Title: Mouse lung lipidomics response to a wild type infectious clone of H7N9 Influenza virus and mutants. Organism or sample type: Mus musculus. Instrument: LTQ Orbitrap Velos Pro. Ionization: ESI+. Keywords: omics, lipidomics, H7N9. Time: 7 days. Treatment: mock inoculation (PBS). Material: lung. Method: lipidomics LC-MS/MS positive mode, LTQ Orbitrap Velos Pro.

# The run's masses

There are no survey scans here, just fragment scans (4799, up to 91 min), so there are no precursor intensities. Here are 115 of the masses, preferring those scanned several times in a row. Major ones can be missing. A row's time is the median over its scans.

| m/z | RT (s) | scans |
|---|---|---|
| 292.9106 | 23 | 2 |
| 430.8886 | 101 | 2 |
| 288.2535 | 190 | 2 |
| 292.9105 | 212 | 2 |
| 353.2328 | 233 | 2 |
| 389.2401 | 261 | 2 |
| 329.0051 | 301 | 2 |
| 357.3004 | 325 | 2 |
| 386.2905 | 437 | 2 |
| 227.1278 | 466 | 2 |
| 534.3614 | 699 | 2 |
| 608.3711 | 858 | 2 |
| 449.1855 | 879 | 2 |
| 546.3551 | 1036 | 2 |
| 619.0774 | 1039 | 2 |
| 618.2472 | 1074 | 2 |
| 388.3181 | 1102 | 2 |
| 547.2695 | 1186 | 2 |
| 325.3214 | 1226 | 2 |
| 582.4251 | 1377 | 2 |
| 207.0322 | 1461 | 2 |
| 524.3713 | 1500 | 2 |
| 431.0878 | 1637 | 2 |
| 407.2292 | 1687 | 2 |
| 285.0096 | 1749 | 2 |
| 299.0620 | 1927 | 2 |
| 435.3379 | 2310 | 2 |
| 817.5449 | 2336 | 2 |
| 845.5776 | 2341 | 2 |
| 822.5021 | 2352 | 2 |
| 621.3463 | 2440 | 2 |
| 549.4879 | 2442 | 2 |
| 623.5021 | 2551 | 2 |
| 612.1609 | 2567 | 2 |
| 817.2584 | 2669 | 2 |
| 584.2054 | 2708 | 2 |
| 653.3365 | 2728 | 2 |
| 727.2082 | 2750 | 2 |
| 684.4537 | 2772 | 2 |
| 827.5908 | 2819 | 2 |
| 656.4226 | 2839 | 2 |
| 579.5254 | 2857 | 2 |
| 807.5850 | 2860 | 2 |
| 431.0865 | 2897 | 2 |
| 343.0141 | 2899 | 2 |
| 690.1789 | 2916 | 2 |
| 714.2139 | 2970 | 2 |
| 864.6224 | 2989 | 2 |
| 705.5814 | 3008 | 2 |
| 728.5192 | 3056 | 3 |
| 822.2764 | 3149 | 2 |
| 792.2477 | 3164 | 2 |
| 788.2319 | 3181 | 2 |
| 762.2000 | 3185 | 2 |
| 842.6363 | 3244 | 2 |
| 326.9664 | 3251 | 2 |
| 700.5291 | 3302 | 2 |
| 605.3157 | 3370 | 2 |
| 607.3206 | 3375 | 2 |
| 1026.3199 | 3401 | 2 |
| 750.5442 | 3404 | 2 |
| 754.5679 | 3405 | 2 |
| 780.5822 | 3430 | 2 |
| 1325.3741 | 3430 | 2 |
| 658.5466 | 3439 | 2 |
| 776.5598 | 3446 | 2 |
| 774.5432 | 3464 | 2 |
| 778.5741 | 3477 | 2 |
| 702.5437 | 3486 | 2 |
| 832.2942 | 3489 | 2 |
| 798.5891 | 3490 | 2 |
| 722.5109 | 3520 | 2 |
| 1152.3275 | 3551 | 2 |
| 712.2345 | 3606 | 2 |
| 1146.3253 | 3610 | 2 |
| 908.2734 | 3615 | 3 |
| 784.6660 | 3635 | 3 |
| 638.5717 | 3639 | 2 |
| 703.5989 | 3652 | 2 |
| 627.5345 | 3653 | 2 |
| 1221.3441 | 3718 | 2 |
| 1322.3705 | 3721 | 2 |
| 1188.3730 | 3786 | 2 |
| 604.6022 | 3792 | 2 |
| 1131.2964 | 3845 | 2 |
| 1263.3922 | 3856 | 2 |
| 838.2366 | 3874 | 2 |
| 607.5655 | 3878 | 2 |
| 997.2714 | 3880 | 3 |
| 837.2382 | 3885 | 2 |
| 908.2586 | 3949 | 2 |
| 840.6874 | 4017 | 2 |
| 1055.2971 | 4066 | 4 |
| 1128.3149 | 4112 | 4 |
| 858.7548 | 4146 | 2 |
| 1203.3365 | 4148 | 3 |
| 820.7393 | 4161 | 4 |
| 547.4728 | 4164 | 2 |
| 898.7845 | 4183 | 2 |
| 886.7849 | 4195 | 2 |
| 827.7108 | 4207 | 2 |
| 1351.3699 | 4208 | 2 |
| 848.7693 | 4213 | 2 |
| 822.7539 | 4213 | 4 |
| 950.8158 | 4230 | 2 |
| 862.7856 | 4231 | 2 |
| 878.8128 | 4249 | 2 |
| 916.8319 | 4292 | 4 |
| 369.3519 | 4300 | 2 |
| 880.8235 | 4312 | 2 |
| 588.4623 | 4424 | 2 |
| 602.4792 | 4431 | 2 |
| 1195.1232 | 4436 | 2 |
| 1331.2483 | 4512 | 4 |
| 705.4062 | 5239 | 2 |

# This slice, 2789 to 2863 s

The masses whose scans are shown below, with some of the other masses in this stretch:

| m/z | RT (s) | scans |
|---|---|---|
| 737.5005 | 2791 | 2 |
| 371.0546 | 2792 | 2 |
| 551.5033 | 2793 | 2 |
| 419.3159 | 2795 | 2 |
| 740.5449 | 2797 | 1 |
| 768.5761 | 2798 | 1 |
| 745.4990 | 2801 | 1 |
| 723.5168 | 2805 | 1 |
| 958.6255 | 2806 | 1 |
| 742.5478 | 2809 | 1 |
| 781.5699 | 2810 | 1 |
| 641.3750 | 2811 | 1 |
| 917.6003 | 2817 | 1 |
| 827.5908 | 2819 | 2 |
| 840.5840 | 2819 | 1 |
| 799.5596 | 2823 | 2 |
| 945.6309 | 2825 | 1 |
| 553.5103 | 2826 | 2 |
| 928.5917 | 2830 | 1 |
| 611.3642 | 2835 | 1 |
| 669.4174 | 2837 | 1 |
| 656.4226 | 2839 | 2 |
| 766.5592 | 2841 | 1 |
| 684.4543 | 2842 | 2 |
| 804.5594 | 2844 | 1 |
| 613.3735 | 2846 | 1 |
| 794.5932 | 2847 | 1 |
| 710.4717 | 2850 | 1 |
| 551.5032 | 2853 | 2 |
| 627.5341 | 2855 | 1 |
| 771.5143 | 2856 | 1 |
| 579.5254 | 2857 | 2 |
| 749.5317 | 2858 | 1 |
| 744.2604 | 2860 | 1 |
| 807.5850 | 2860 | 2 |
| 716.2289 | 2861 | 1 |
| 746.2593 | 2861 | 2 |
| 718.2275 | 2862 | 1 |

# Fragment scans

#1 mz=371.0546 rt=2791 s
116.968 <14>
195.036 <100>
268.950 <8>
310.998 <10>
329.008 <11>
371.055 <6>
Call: Likely metal adduct ion. Estimated probability 0.78.

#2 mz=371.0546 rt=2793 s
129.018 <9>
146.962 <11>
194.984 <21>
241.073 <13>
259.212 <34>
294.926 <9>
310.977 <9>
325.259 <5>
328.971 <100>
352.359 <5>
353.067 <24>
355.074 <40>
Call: Likely metal adduct ion. A better scan would help confirm this. Estimated probability 0.76.

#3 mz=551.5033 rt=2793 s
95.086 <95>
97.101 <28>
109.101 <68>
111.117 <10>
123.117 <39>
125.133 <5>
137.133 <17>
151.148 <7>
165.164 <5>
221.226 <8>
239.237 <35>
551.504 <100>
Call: Ion formula C35H67O4+; adduct and structure open. Estimated probability 1.00. Likely class: Glycerolipids.
Annotated peaks: 95.086 = C7H11+; 97.101 = C7H13+; 109.101 = C8H13+; 111.117 = C8H15+; 123.117 = C9H15+; 125.133 = C9H17+; 137.133 = C10H17+; 151.148 = C11H19+; 165.164 = C12H21+; 221.226 = C16H29+; 239.237 = C16H31O+; 551.504 = C35H67O4+ (precursor)

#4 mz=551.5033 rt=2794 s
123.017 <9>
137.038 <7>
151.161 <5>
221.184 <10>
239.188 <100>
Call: Ion formula C35H67O4+; adduct and structure open. A better scan would help confirm this.

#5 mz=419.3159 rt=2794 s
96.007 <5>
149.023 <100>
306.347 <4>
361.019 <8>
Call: Likely formula C26H42O4 ([M+H]+, ion C26H43O4+). Estimated probability 0.82. Likely class: Benzene and substituted derivatives.
Annotated peaks: 149.023 = C8H5O3+
Possible structures for C26H42O4 [M+H]+ (probability): Diisononyl phthalate, CC(C)CCCCCCOC(=O)c1ccccc1C(=O)OCCCCCCC(C)C, p=23%; Octyl decyl phthalate, CCCCCCCCCCOC(=O)c1ccccc1C(=O)OCCCCCCCC, p=5%; 1-O-dodecyl 2-O-(4-methylpentyl) benzene-1,2-dicarboxylate, CCCCCCCCCCCCOC(=O)c1ccccc1C(=O)OCCCC(C)C, p=3%; Dinonyl phthalate, CCCCCCCCCOC(=O)c1ccccc1C(=O)OCCCCCCCCC, p=3%; something else, p=66%

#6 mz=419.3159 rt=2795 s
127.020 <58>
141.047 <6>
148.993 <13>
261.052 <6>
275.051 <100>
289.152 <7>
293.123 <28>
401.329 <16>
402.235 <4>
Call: Ion formula probably C26H43O4+. A better scan would help confirm this. Some main peaks are unassigned, so the spectrum may be mixed.

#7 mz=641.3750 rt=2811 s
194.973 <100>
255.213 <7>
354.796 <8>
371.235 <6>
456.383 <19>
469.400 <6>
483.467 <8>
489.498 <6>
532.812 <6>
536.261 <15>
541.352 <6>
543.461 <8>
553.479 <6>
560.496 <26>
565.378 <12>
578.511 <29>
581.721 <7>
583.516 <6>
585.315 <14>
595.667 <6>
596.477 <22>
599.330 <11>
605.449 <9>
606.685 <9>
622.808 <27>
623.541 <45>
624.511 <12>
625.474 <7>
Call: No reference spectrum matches. Formula: undetermined. Mass differences fit C3H6 to 599.330, C4H8 to 585.315.

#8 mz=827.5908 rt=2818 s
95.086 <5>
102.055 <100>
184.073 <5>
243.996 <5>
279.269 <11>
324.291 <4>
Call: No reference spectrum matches. Formula: undetermined. By mass alone: 102.055 C4H8NO2+, 95.086 C7H11+.

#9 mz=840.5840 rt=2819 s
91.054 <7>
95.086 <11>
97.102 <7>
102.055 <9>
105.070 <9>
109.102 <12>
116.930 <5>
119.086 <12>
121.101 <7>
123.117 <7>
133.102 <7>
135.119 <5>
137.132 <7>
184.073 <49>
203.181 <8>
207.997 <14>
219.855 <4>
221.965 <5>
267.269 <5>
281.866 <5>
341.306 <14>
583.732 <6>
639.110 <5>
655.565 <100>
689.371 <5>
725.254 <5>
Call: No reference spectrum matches. Formula: undetermined. By mass alone: 137.132 C10H17+, 133.102 C10H13+, 123.117 C9H15+, 121.101 C9H13+, 119.086 C9H11+, 109.102 C8H13+, 105.070 C8H9+, 102.055 C4H8NO2+, 97.102 C7H13+, 95.086 C7H11+, 91.054 C7H7+.

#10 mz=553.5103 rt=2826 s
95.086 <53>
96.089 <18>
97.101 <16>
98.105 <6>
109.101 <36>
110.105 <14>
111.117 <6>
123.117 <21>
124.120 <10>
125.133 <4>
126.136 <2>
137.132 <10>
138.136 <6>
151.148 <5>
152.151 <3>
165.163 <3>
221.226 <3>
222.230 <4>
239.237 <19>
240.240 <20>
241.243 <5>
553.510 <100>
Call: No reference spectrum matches. Candidate ion formulas, none certain: C37H65N2O+, score 0.16. By mass alone: 165.163 C12H21+, 151.148 C11H19+, 137.132 C10H17+, 125.133 C9H17+, 123.117 C9H15+, 111.117 C8H15+, 109.101 C8H13+, 97.101 C7H13+, 95.086 C7H11+.

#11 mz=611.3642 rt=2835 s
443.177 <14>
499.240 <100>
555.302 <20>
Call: Ion formula probably C40H52O3P+. Estimated probability 0.66. Likely class: Benzene and substituted derivatives.
Annotated peaks: 443.177 = C28H28O3P+ loss of C12H24; 499.240 = C32H36O3P+ loss of C8H16; 555.302 = C36H44O3P+ loss of C4H8
Possible structures for C40H51O3P [M+H]+ (probability): CC(C)(C)c1ccc(OP(Oc2ccc(-c3ccccc3)cc2)Oc2ccc(C(C)(C)C)cc2C(C)(C)C)c(C(C)(C)C)c1 (in silico), p=10%; something else, p=90%

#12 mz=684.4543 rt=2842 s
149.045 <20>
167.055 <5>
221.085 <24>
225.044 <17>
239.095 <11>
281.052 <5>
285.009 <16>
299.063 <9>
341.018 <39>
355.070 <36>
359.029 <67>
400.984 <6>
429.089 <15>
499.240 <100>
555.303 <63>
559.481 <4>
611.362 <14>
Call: Likely siloxane background ion. Estimated probability 0.95.

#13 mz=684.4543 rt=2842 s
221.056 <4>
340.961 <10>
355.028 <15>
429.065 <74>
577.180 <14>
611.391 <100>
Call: Likely siloxane background ion. A better scan would help confirm this. Estimated probability 0.93.

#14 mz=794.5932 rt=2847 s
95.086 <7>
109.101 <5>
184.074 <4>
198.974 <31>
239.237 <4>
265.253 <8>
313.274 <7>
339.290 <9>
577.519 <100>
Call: Ion formula probably C42H85NO10P+. Estimated probability 0.69.
Annotated peaks: 95.086 = C7H11+; 109.101 = C8H13+; 184.074 = C5H15NO4P+; 239.237 = C16H31O+; 265.253 = C18H33O+; 313.274 = C19H37O3+; 339.290 = C21H39O3+; 577.519 = C37H69O4+

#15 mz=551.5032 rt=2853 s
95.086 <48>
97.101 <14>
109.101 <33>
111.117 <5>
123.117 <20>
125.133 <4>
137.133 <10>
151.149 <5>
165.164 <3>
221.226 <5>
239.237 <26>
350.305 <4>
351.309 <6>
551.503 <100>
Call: Ion formula C35H67O4+; adduct and structure open. Estimated probability 1.00. Likely class: Glycerolipids.
Annotated peaks: 95.086 = C7H11+; 97.101 = C7H13+; 109.101 = C8H13+; 111.117 = C8H15+; 123.117 = C9H15+; 125.133 = C9H17+; 137.133 = C10H17+; 151.149 = C11H19+; 165.164 = C12H21+; 221.226 = C16H29+; 239.237 = C16H31O+; 551.503 = C35H67O4+ (precursor)

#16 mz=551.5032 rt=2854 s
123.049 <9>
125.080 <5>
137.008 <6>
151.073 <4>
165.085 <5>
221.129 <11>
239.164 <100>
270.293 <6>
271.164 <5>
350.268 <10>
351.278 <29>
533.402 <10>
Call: Ion formula C35H67O4+; adduct and structure open. Estimated probability 0.98. Likely class: Glycerolipids. A better scan would help confirm this.
Annotated peaks: 239.164 = C14H23O3+

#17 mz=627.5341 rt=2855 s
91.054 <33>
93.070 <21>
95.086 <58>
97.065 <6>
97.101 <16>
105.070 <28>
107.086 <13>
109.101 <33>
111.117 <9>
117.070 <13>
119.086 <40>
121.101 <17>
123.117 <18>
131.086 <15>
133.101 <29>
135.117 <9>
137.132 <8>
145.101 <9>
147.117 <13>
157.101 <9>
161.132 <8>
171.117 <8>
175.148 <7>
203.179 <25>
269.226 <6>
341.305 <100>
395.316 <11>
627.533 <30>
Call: Likely formula C41H72O5 ([M+H-H2O]+, ion C41H71O4+). Estimated probability 0.95. Likely class: Glycerolipids.
Annotated peaks: 91.054 = C7H7+; 93.070 = C7H9+; 95.086 = C7H11+; 97.065 = C6H9O+; 97.101 = C7H13+; 105.070 = C8H9+; 107.086 = C8H11+; 109.101 = C8H13+; 111.117 = C8H15+; 117.070 = C9H9+; 119.086 = C9H11+; 121.101 = C9H13+; 123.117 = C9H15+; 131.086 = C10H11+; 133.101 = C10H13+; 135.117 = C10H15+; 137.132 = C10H17+; 145.101 = C11H13+; 147.117 = C11H15+; 157.101 = C12H13+; 161.132 = C12H17+; 171.117 = C13H15+; 175.148 = C13H19+; 203.179 = C15H23+; 269.226 = C20H29+; 341.305 = C21H41O3+; 395.316 = C24H43O4+; 627.533 = C41H71O4+ (precursor)

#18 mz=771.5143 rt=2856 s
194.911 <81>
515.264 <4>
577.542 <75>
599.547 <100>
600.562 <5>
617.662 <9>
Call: Ion formula probably C40H77NaO10P+. Another ion of the same compound would help confirm this.

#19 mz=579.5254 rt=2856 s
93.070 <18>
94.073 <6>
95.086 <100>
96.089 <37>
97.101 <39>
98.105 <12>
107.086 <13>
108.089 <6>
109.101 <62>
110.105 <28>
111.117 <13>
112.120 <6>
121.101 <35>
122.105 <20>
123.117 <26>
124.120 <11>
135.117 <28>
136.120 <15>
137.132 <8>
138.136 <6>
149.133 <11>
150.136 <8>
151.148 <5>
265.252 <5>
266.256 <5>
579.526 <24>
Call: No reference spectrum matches. Candidate ion formulas, none certain: C39H67N2O+, score 0.09. By mass alone: 149.133 C11H17+, 137.132 C10H17+, 135.117 C10H15+, 123.117 C9H15+, 121.101 C9H13+, 111.117 C8H15+, 109.101 C8H13+, 107.086 C8H11+, 97.101 C7H13+, 95.086 C7H11+, 93.070 C7H9+.

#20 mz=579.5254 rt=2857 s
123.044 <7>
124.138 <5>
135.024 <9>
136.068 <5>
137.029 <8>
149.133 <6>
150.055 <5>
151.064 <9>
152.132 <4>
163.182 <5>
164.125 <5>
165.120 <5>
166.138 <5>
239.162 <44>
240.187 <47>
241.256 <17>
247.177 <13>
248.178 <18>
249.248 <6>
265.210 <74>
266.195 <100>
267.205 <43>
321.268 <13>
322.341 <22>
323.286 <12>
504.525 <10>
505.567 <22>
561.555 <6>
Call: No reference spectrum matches. Formula: undetermined. By mass alone: 149.133 C11H17+, 123.044 C7H7O2+.

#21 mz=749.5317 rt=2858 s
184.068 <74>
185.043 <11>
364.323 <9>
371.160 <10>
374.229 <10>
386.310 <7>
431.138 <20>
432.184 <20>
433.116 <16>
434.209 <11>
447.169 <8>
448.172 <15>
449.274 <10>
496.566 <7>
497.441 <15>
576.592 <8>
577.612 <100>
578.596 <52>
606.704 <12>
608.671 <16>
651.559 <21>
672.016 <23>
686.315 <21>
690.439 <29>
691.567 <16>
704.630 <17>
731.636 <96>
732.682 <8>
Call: Ion formula probably C40H78O10P+. Some main peaks are unassigned, so the spectrum may be mixed.

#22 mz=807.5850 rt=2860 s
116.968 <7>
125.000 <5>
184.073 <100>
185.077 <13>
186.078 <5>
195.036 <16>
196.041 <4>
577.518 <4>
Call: Likely the lipid PC 34:2;O2 (C42H80NO10P, [M+NH4]+). Estimated probability 0.77.
Annotated peaks: 125.000 = C2H6O4P+; 184.073 = C5H15NO4P+

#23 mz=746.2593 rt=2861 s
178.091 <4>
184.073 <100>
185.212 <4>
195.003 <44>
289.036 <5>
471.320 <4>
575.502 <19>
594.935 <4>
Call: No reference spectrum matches. Candidate ion formulas, none certain: C27H50NNaO19P+, score 0.12.

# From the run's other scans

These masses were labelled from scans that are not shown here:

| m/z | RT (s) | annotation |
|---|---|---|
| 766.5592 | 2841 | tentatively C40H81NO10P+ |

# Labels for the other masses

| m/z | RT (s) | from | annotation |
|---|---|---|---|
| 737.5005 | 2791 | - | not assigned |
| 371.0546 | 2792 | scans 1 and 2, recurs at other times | probably a metal adduct ion (perhaps background, or a peak's tail) |
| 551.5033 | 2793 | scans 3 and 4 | C35H67O4+ |
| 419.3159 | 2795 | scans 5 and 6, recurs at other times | probably C26H42O4 [M+H]+ (perhaps background, or a peak's tail) |
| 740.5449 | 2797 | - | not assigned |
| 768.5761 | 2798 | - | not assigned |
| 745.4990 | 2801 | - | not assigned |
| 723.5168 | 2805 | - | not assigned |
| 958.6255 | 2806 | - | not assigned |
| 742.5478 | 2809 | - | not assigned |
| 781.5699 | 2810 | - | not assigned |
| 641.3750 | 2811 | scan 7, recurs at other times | not assigned (perhaps background, or a peak's tail) |
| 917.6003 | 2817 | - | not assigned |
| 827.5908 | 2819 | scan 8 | not assigned |
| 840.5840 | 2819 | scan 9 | not assigned |
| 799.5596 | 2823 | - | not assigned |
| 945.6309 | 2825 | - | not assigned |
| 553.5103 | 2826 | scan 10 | not assigned |
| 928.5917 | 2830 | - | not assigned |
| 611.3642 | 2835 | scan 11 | tentatively C40H52O3P+ |
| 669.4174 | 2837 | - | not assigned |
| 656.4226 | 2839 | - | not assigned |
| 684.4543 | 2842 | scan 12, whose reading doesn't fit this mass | not assigned |
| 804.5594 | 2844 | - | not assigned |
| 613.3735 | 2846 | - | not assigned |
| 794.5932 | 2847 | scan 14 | tentatively C42H85NO10P+ |
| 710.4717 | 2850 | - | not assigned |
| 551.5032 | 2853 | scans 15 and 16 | C35H67O4+ |
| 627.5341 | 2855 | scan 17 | probably C41H72O5 [M+H-H2O]+ |
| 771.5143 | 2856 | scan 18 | tentatively C40H77NaO10P+ |
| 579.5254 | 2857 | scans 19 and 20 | not assigned |
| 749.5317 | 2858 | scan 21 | tentatively C40H78O10P+ (the spectrum may be mixed) |
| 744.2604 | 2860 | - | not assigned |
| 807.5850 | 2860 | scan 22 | likely PC 34:2;O2, C42H80NO10P [M+NH4]+ |
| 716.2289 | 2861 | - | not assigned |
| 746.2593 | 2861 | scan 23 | not assigned |
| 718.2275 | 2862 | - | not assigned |